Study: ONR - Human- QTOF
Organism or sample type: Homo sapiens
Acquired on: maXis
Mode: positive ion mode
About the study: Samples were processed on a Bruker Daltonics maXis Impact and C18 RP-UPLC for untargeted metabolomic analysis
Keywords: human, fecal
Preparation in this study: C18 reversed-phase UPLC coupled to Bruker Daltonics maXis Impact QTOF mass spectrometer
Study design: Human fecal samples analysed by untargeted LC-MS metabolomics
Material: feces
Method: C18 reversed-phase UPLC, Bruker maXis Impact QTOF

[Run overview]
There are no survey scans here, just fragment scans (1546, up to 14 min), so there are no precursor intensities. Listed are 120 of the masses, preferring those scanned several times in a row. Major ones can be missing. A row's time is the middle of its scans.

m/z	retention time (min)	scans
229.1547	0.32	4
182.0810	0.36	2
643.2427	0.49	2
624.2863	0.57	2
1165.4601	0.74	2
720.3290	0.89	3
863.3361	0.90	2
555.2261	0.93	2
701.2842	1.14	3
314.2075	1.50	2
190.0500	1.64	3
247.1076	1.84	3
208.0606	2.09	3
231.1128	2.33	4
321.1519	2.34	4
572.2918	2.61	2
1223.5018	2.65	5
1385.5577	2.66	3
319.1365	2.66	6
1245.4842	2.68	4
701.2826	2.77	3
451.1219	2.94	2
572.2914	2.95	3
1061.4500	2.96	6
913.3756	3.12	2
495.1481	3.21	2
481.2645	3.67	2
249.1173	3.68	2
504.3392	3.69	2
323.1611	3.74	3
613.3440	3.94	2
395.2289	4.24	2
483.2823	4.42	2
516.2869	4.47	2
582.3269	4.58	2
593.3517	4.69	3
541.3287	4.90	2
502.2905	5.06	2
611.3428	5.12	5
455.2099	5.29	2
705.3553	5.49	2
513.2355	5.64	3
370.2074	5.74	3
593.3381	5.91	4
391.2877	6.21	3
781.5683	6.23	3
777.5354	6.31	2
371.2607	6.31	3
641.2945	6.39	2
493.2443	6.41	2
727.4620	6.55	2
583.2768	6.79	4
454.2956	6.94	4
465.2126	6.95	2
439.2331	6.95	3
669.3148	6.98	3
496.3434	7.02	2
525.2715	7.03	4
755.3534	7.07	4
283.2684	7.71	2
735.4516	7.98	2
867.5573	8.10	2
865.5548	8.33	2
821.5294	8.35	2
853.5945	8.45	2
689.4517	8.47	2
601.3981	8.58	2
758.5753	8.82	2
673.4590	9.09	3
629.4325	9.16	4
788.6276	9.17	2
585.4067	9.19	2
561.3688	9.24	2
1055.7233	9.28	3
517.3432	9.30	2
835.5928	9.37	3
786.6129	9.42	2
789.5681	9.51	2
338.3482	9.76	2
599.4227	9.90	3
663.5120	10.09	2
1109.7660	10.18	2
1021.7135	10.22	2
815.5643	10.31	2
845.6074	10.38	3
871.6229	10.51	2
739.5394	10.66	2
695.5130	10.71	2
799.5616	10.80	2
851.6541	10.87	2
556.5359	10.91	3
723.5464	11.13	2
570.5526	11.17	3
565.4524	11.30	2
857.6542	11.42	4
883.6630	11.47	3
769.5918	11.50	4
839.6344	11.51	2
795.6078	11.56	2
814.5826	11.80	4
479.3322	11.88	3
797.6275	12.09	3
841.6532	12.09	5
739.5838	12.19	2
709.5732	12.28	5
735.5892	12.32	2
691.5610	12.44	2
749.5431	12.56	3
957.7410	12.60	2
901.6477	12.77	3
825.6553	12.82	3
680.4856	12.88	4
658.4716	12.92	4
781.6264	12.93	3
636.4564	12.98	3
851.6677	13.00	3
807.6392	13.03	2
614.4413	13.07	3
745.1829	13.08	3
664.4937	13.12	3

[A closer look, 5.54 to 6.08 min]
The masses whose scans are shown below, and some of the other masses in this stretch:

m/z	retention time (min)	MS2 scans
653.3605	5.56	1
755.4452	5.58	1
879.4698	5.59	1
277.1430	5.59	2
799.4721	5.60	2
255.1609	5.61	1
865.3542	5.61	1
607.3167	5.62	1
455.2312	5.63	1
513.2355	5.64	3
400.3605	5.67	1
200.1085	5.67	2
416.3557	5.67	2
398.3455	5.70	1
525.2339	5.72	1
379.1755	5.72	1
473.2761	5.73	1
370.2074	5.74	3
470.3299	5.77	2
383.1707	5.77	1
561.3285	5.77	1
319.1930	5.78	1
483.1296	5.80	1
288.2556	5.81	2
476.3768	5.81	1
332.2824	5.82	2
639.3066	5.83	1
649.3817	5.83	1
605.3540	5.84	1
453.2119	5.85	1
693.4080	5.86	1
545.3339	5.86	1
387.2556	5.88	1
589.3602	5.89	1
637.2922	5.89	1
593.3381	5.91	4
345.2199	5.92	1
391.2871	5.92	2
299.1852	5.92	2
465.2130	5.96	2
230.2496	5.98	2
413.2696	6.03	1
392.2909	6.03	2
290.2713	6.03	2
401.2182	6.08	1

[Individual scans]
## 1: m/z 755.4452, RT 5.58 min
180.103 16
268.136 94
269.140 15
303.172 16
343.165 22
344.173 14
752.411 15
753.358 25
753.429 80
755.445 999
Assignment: Not annotated.

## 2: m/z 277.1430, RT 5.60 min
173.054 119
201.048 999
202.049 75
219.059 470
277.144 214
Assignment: Composition C14H22NaO4+; not identified further. This ion alone may not settle the call. Much of the strong signal is not assigned to this ion.

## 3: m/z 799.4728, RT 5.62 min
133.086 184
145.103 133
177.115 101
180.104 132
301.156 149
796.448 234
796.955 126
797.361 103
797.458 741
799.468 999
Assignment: Small ions: 145.103 C11H13+.

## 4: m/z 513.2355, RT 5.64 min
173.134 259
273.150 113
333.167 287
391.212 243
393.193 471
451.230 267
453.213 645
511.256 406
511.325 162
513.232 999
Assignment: Losses from the precursor: C2H4O2 to 453.213.

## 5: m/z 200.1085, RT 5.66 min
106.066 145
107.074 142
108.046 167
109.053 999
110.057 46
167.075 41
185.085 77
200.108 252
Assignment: [M+H]+ of C13H13NO; a weak lead is 3-(4-methylanilino)phenol, Cc1ccc(Nc2cccc(O)c2)cc1 or something close to it.
Peaks:
m/z 106.066 C7H8N+ (loss of C6H6O)
m/z 108.046 C6H6NO+ (loss of C7H8)
m/z 200.108 C13H14NO+ (precursor)

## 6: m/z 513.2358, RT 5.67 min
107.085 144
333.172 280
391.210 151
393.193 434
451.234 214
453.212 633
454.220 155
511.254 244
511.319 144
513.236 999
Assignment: Losses from the precursor: C2H4O2 to 453.212, C6H12O6 to 333.172.

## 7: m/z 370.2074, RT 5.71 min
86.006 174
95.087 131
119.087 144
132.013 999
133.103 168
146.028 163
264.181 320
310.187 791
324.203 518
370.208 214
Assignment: Likely formula C19H31NO4S ([M+H]+, ion C19H32NO4S+). Class: Carboxylic acids and derivatives.
Peaks:
m/z 86.006 C3H4NS+
m/z 95.087 C7H11+
m/z 119.087 C9H11+
m/z 132.013 C4H6NO2S+
m/z 133.103 C10H13+
m/z 146.028 C5H8NO2S+
m/z 264.181 C16H26NS+
m/z 310.187 C17H28NO2S+ (loss of C2H4O2)
m/z 324.203 C18H30NO2S+ (loss of CH2O2)
m/z 370.208 C19H32NO4S+ (precursor)

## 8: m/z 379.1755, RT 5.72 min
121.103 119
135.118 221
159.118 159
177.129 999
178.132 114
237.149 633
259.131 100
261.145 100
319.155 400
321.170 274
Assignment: Losses from the precursor: C2H4O2 to 319.155. Small ions: 159.118 C12H15+, 121.103 C9H13+.

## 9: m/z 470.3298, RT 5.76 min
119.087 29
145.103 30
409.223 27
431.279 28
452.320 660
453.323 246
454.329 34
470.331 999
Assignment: Losses from the precursor: H2O to 452.320. Candidate ion formulas, none certain: C22H49NO7P+, score 0.08.

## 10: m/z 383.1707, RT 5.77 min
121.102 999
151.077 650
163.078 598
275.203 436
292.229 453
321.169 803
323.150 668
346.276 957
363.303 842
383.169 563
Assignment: Losses from the precursor: C2H4O2 to 323.150. Small ions: 121.102 C9H13+.

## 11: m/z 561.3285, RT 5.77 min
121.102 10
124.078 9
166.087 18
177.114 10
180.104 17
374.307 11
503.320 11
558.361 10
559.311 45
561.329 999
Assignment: Not annotated.

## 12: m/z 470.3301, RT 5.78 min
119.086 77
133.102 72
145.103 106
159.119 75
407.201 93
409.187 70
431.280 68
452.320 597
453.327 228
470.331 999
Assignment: Tentative composition C29H44NO4+.
Peaks:
m/z 119.086 C9H11+
m/z 133.102 C10H13+
m/z 145.103 C11H13+
m/z 159.119 C12H15+
m/z 452.320 C29H42NO3+ (loss of H2O)
m/z 470.331 C29H44NO4+ (precursor)

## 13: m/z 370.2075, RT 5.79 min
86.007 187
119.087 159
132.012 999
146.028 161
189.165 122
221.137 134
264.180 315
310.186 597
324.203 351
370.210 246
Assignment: Likely formula C19H31NO4S ([M+H]+, ion C19H32NO4S+). Class: Carboxylic acids and derivatives.
Peaks:
m/z 86.007 C3H4NS+
m/z 119.087 C9H11+
m/z 132.012 C4H6NO2S+
m/z 146.028 C5H8NO2S+
m/z 189.165 C14H21+
m/z 264.180 C16H26NS+
m/z 310.186 C17H28NO2S+ (loss of C2H4O2)
m/z 324.203 C18H30NO2S+ (loss of CH2O2)
m/z 370.210 C19H32NO4S+ (precursor)

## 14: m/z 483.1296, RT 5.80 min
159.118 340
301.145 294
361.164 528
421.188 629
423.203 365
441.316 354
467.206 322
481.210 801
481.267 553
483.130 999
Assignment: Small ions: 159.118 C12H15+.

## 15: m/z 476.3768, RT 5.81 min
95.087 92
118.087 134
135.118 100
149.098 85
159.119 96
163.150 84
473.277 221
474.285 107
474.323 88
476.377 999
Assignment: Tentative composition C29H50NO4+.
Peaks:
m/z 95.087 C7H11+
m/z 118.087 C5H12NO2+
m/z 135.118 C10H15+
m/z 149.098 C10H13O+
m/z 159.119 C12H15+
m/z 163.150 C12H19+
m/z 476.377 C29H50NO4+ (precursor)

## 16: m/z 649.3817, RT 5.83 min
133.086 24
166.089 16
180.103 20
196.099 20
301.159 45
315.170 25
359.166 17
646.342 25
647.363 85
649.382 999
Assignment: Unknown.

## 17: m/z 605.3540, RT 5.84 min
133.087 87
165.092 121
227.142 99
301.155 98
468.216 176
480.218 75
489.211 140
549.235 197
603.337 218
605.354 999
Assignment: Tentative composition C28H54NaO12+. This spectrum alone may not be enough to confirm it.

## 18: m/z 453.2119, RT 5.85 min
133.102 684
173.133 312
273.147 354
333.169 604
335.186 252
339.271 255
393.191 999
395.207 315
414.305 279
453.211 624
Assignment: Losses from the precursor: C2H4O2 to 393.191, C6H12O6 to 273.147. Candidate ion formulas, none certain: C21H34NaO9+, score 0.10.

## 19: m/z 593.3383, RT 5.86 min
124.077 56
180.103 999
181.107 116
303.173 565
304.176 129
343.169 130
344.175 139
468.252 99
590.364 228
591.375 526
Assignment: Tentatively Urobilinogen, CCC1=C(C)C(Cc2[nH]c(Cc3[nH]c(CC4NC(=O)C(C)=C4CC)c(C)c3CCC(=O)O)c(CCC(=O)O)c2C)NC1=O (C33H44N4O6, [M+H]+). Class: Tetrapyrroles and derivatives.
Candidates for C33H44N4O6 [M+H]+, with the chance of each:
Urobilinogen, CCC1=C(C)C(Cc2[nH]c(Cc3[nH]c(CC4NC(=O)C(C)=C4CC)c(C)c3CCC(=O)O)c(CCC(=O)O)c2C)NC1=O, p=0.62
CCC1=C(C)C(Cc2[nH]c(Cc3[nH]c(CC4NC(=O)C(CC)=C4C)c(C)c3CCC(=O)O)c(CCC(=O)O)c2C)NC1=O, p=0.06
something else, p=0.32
Peaks:
m/z 124.077 C7H10NO+
m/z 180.103 C10H14NO2+
m/z 303.173 C17H23N2O3+

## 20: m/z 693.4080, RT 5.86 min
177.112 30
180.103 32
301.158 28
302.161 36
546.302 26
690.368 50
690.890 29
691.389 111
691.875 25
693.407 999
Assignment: No confident match or formula.

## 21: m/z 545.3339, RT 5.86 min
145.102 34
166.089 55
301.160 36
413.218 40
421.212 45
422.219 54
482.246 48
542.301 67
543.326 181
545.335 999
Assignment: No confident match or formula.

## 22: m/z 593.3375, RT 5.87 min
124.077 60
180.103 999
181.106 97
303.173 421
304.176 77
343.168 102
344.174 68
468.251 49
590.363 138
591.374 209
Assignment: Tentatively Urobilinogen, CCC1=C(C)C(Cc2[nH]c(Cc3[nH]c(CC4NC(=O)C(C)=C4CC)c(C)c3CCC(=O)O)c(CCC(=O)O)c2C)NC1=O (C33H44N4O6, [M+H]+). Class: Tetrapyrroles and derivatives.
Candidates for C33H44N4O6 [M+H]+, with the chance of each:
Urobilinogen, CCC1=C(C)C(Cc2[nH]c(Cc3[nH]c(CC4NC(=O)C(C)=C4CC)c(C)c3CCC(=O)O)c(CCC(=O)O)c2C)NC1=O, p=0.64
CCC1=C(C)C(Cc2[nH]c(Cc3[nH]c(CC4NC(=O)C(CC)=C4C)c(C)c3CCC(=O)O)c(CCC(=O)O)c2C)NC1=O, p=0.06
something else, p=0.30
Peaks:
m/z 124.077 C7H10NO+
m/z 180.103 C10H14NO2+
m/z 303.173 C17H23N2O3+
m/z 468.251 C26H34N3O5+

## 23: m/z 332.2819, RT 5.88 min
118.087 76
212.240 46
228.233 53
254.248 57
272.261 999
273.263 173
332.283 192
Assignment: Likely formula C18H37NO4 ([M+H]+, ion C18H38NO4+).
Peaks:
m/z 118.087 C5H12NO2+
m/z 212.240 C14H30N+
m/z 228.233 C14H30NO+
m/z 254.248 C16H32NO+ (loss of C2H6O3)
m/z 272.261 C16H34NO2+ (loss of C2H4O2)
m/z 332.283 C18H38NO4+ (precursor)

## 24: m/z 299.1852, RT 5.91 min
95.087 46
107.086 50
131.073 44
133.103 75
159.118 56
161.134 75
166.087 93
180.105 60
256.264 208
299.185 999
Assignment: Small ions: 161.134 C12H17+, 159.118 C12H15+, 133.103 C10H13+, 107.086 C8H11+, 95.087 C7H11+.

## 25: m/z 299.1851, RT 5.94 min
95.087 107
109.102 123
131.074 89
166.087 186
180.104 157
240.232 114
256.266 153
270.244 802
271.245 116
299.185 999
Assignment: Small ions: 95.087 C7H11+.

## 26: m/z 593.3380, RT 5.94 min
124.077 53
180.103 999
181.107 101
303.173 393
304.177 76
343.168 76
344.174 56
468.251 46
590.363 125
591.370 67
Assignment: Tentatively Urobilinogen, CCC1=C(C)C(Cc2[nH]c(Cc3[nH]c(CC4NC(=O)C(C)=C4CC)c(C)c3CCC(=O)O)c(CCC(=O)O)c2C)NC1=O (C33H44N4O6, [M+H]+).
Candidates for C33H44N4O6 [M+H]+, with the chance of each:
Urobilinogen, CCC1=C(C)C(Cc2[nH]c(Cc3[nH]c(CC4NC(=O)C(C)=C4CC)c(C)c3CCC(=O)O)c(CCC(=O)O)c2C)NC1=O, p=0.65
CCC1=C(C)C(Cc2[nH]c(Cc3[nH]c(CC4NC(=O)C(CC)=C4C)c(C)c3CCC(=O)O)c(CCC(=O)O)c2C)NC1=O, p=0.06
something else, p=0.29
Peaks:
m/z 124.077 C7H10NO+
m/z 180.103 C10H14NO2+
m/z 303.173 C17H23N2O3+
m/z 468.251 C26H34N3O5+

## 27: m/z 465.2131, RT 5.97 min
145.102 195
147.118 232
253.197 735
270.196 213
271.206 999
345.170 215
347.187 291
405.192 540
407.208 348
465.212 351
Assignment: Likely formula C22H34O9 ([M+Na]+, ion C22H34NaO9+). This scan alone may not settle the call.
Peaks:
m/z 145.102 C11H13+
m/z 147.118 C11H15+
m/z 405.192 C20H30NaO7+ (loss of C2H4O2)
m/z 465.212 C22H34NaO9+ (precursor)

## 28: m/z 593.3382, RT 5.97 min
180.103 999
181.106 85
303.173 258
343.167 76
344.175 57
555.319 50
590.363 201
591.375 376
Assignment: Tentatively Urobilinogen, CCC1=C(C)C(Cc2[nH]c(Cc3[nH]c(CC4NC(=O)C(C)=C4CC)c(C)c3CCC(=O)O)c(CCC(=O)O)c2C)NC1=O (C33H44N4O6, [M+H]+). Class: Tetrapyrroles and derivatives.
Candidates for C33H44N4O6 [M+H]+, with the chance of each:
Urobilinogen, CCC1=C(C)C(Cc2[nH]c(Cc3[nH]c(CC4NC(=O)C(C)=C4CC)c(C)c3CCC(=O)O)c(CCC(=O)O)c2C)NC1=O, p=0.62
CCC1=C(C)C(Cc2[nH]c(Cc3[nH]c(CC4NC(=O)C(CC)=C4C)c(C)c3CCC(=O)O)c(CCC(=O)O)c2C)NC1=O, p=0.06
something else, p=0.32
Peaks:
m/z 180.103 C10H14NO2+
m/z 303.173 C17H23N2O3+
m/z 555.319 C30H43N4O6+ (loss of C3H2)

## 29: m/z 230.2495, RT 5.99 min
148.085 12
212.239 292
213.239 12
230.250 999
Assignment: Likely formula C14H31NO ([M+H]+, ion C14H32NO+).
Candidates for C14H31NO [M+H]+, with the chance of each:
14-aminotetradecan-1-ol, NCCCCCCCCCCCCCCO, p=0.33
12-(dimethylamino)dodecan-6-ol, CCCCCC(O)CCCCCCN(C)C, p=0.16
something else, p=0.51
Peaks:
m/z 212.239 C14H30N+ (loss of H2O)
m/z 230.250 C14H32NO+ (precursor)

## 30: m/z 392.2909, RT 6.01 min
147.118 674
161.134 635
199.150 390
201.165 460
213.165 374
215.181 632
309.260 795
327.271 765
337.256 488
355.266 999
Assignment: Small ions: 161.134 C12H17+, 147.118 C11H15+.

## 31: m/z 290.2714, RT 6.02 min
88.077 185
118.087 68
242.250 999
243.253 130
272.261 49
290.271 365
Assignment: Likely formula C16H35NO3 ([M+H]+, ion C16H36NO3+). Class: Organonitrogen compounds.
Candidates for C16H35NO3 [M+H]+, with the chance of each:
N,N-bis(2-hydroxyethyl)dodecan-1-amine oxide, CCCCCCCCCCCC[N+]([O-])(CCO)CCO, p=0.46
something else, p=0.54
Peaks:
m/z 88.077 C4H10NO+
m/z 118.087 C5H12NO2+
m/z 242.250 C15H32NO+ (loss of CH4O2)
m/z 272.261 C16H34NO2+ (loss of H2O)
m/z 290.271 C16H36NO3+ (precursor)

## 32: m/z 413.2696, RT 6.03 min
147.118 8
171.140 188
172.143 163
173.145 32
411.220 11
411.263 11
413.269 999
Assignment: Composition C24H38NaO4+; not identified further. This ion alone may not settle the call.

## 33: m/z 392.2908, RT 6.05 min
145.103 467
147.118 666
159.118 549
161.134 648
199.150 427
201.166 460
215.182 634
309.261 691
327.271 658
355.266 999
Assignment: Likely 12-Ketolithocholic acid, CC(CCC(=O)O)C1CCC2C3CCC4CC(O)CCC4(C)C3CC(=O)C12C or a close isomer (C24H38O4, [M+H]+). What was isolated is the M+1 isotope of that ion.

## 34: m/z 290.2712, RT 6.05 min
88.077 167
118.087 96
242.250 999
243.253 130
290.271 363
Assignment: Likely formula C16H35NO3 ([M+H]+, ion C16H36NO3+).
Candidates for C16H35NO3 [M+H]+, with the chance of each:
N,N-bis(2-hydroxyethyl)dodecan-1-amine oxide, CCCCCCCCCCCC[N+]([O-])(CCO)CCO, p=0.46
something else, p=0.54
Peaks:
m/z 88.077 C4H10NO+
m/z 118.087 C5H12NO2+
m/z 242.250 C15H32NO+ (loss of CH4O2)
m/z 290.271 C16H36NO3+ (precursor)

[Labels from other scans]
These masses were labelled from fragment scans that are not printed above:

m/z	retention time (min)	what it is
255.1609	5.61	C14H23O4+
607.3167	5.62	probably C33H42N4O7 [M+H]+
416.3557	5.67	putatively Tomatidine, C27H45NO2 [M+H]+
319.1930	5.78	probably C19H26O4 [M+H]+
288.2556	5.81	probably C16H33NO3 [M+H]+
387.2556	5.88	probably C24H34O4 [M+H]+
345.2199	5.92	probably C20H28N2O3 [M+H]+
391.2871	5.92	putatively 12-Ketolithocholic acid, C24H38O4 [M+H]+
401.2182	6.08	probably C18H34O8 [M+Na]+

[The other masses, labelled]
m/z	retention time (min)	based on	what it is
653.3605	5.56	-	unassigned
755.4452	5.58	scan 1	unassigned
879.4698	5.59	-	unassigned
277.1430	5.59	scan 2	probably C14H22NaO4+ (the spectrum may be mixed)
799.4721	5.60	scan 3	unassigned
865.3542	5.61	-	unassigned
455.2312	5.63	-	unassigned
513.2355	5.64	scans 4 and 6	unassigned
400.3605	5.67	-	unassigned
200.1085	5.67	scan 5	tentatively 3-(4-methylanilino)phenol or an isomer, C13H13NO [M+H]+
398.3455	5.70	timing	probably [M+H-H2O]+ of the molecule that gives 416.3557 (putatively Tomatidine)
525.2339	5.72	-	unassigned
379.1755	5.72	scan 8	unassigned
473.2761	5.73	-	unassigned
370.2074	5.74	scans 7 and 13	probably C19H31NO4S [M+H]+
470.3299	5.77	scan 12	tentatively C29H44NO4+
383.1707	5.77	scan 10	unassigned
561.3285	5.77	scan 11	unassigned
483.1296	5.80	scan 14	unassigned
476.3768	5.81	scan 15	tentatively C29H50NO4+
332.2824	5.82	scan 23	probably C18H37NO4 [M+H]+
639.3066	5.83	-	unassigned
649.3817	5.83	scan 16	unassigned
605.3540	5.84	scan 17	tentatively C28H54NaO12+
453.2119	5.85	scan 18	unassigned
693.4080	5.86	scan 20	unassigned
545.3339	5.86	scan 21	unassigned
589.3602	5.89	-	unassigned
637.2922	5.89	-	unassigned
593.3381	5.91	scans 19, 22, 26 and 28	tentatively Urobilinogen, C33H44N4O6 [M+H]+
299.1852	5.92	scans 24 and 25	unassigned
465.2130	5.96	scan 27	probably C22H34O9 [M+Na]+
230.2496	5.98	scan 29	probably C14H31NO [M+H]+
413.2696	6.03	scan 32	probably C24H38NaO4+
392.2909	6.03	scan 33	perhaps an isotope peak of C24H39O4+
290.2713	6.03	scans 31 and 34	probably C16H35NO3 [M+H]+

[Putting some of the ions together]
- At 5.67 min, 2 masses probably come from one molecule, putatively Tomatidine (C27H45NO2): 416.3557 [M+H]+ and 398.3455 [M+H-H2O]+.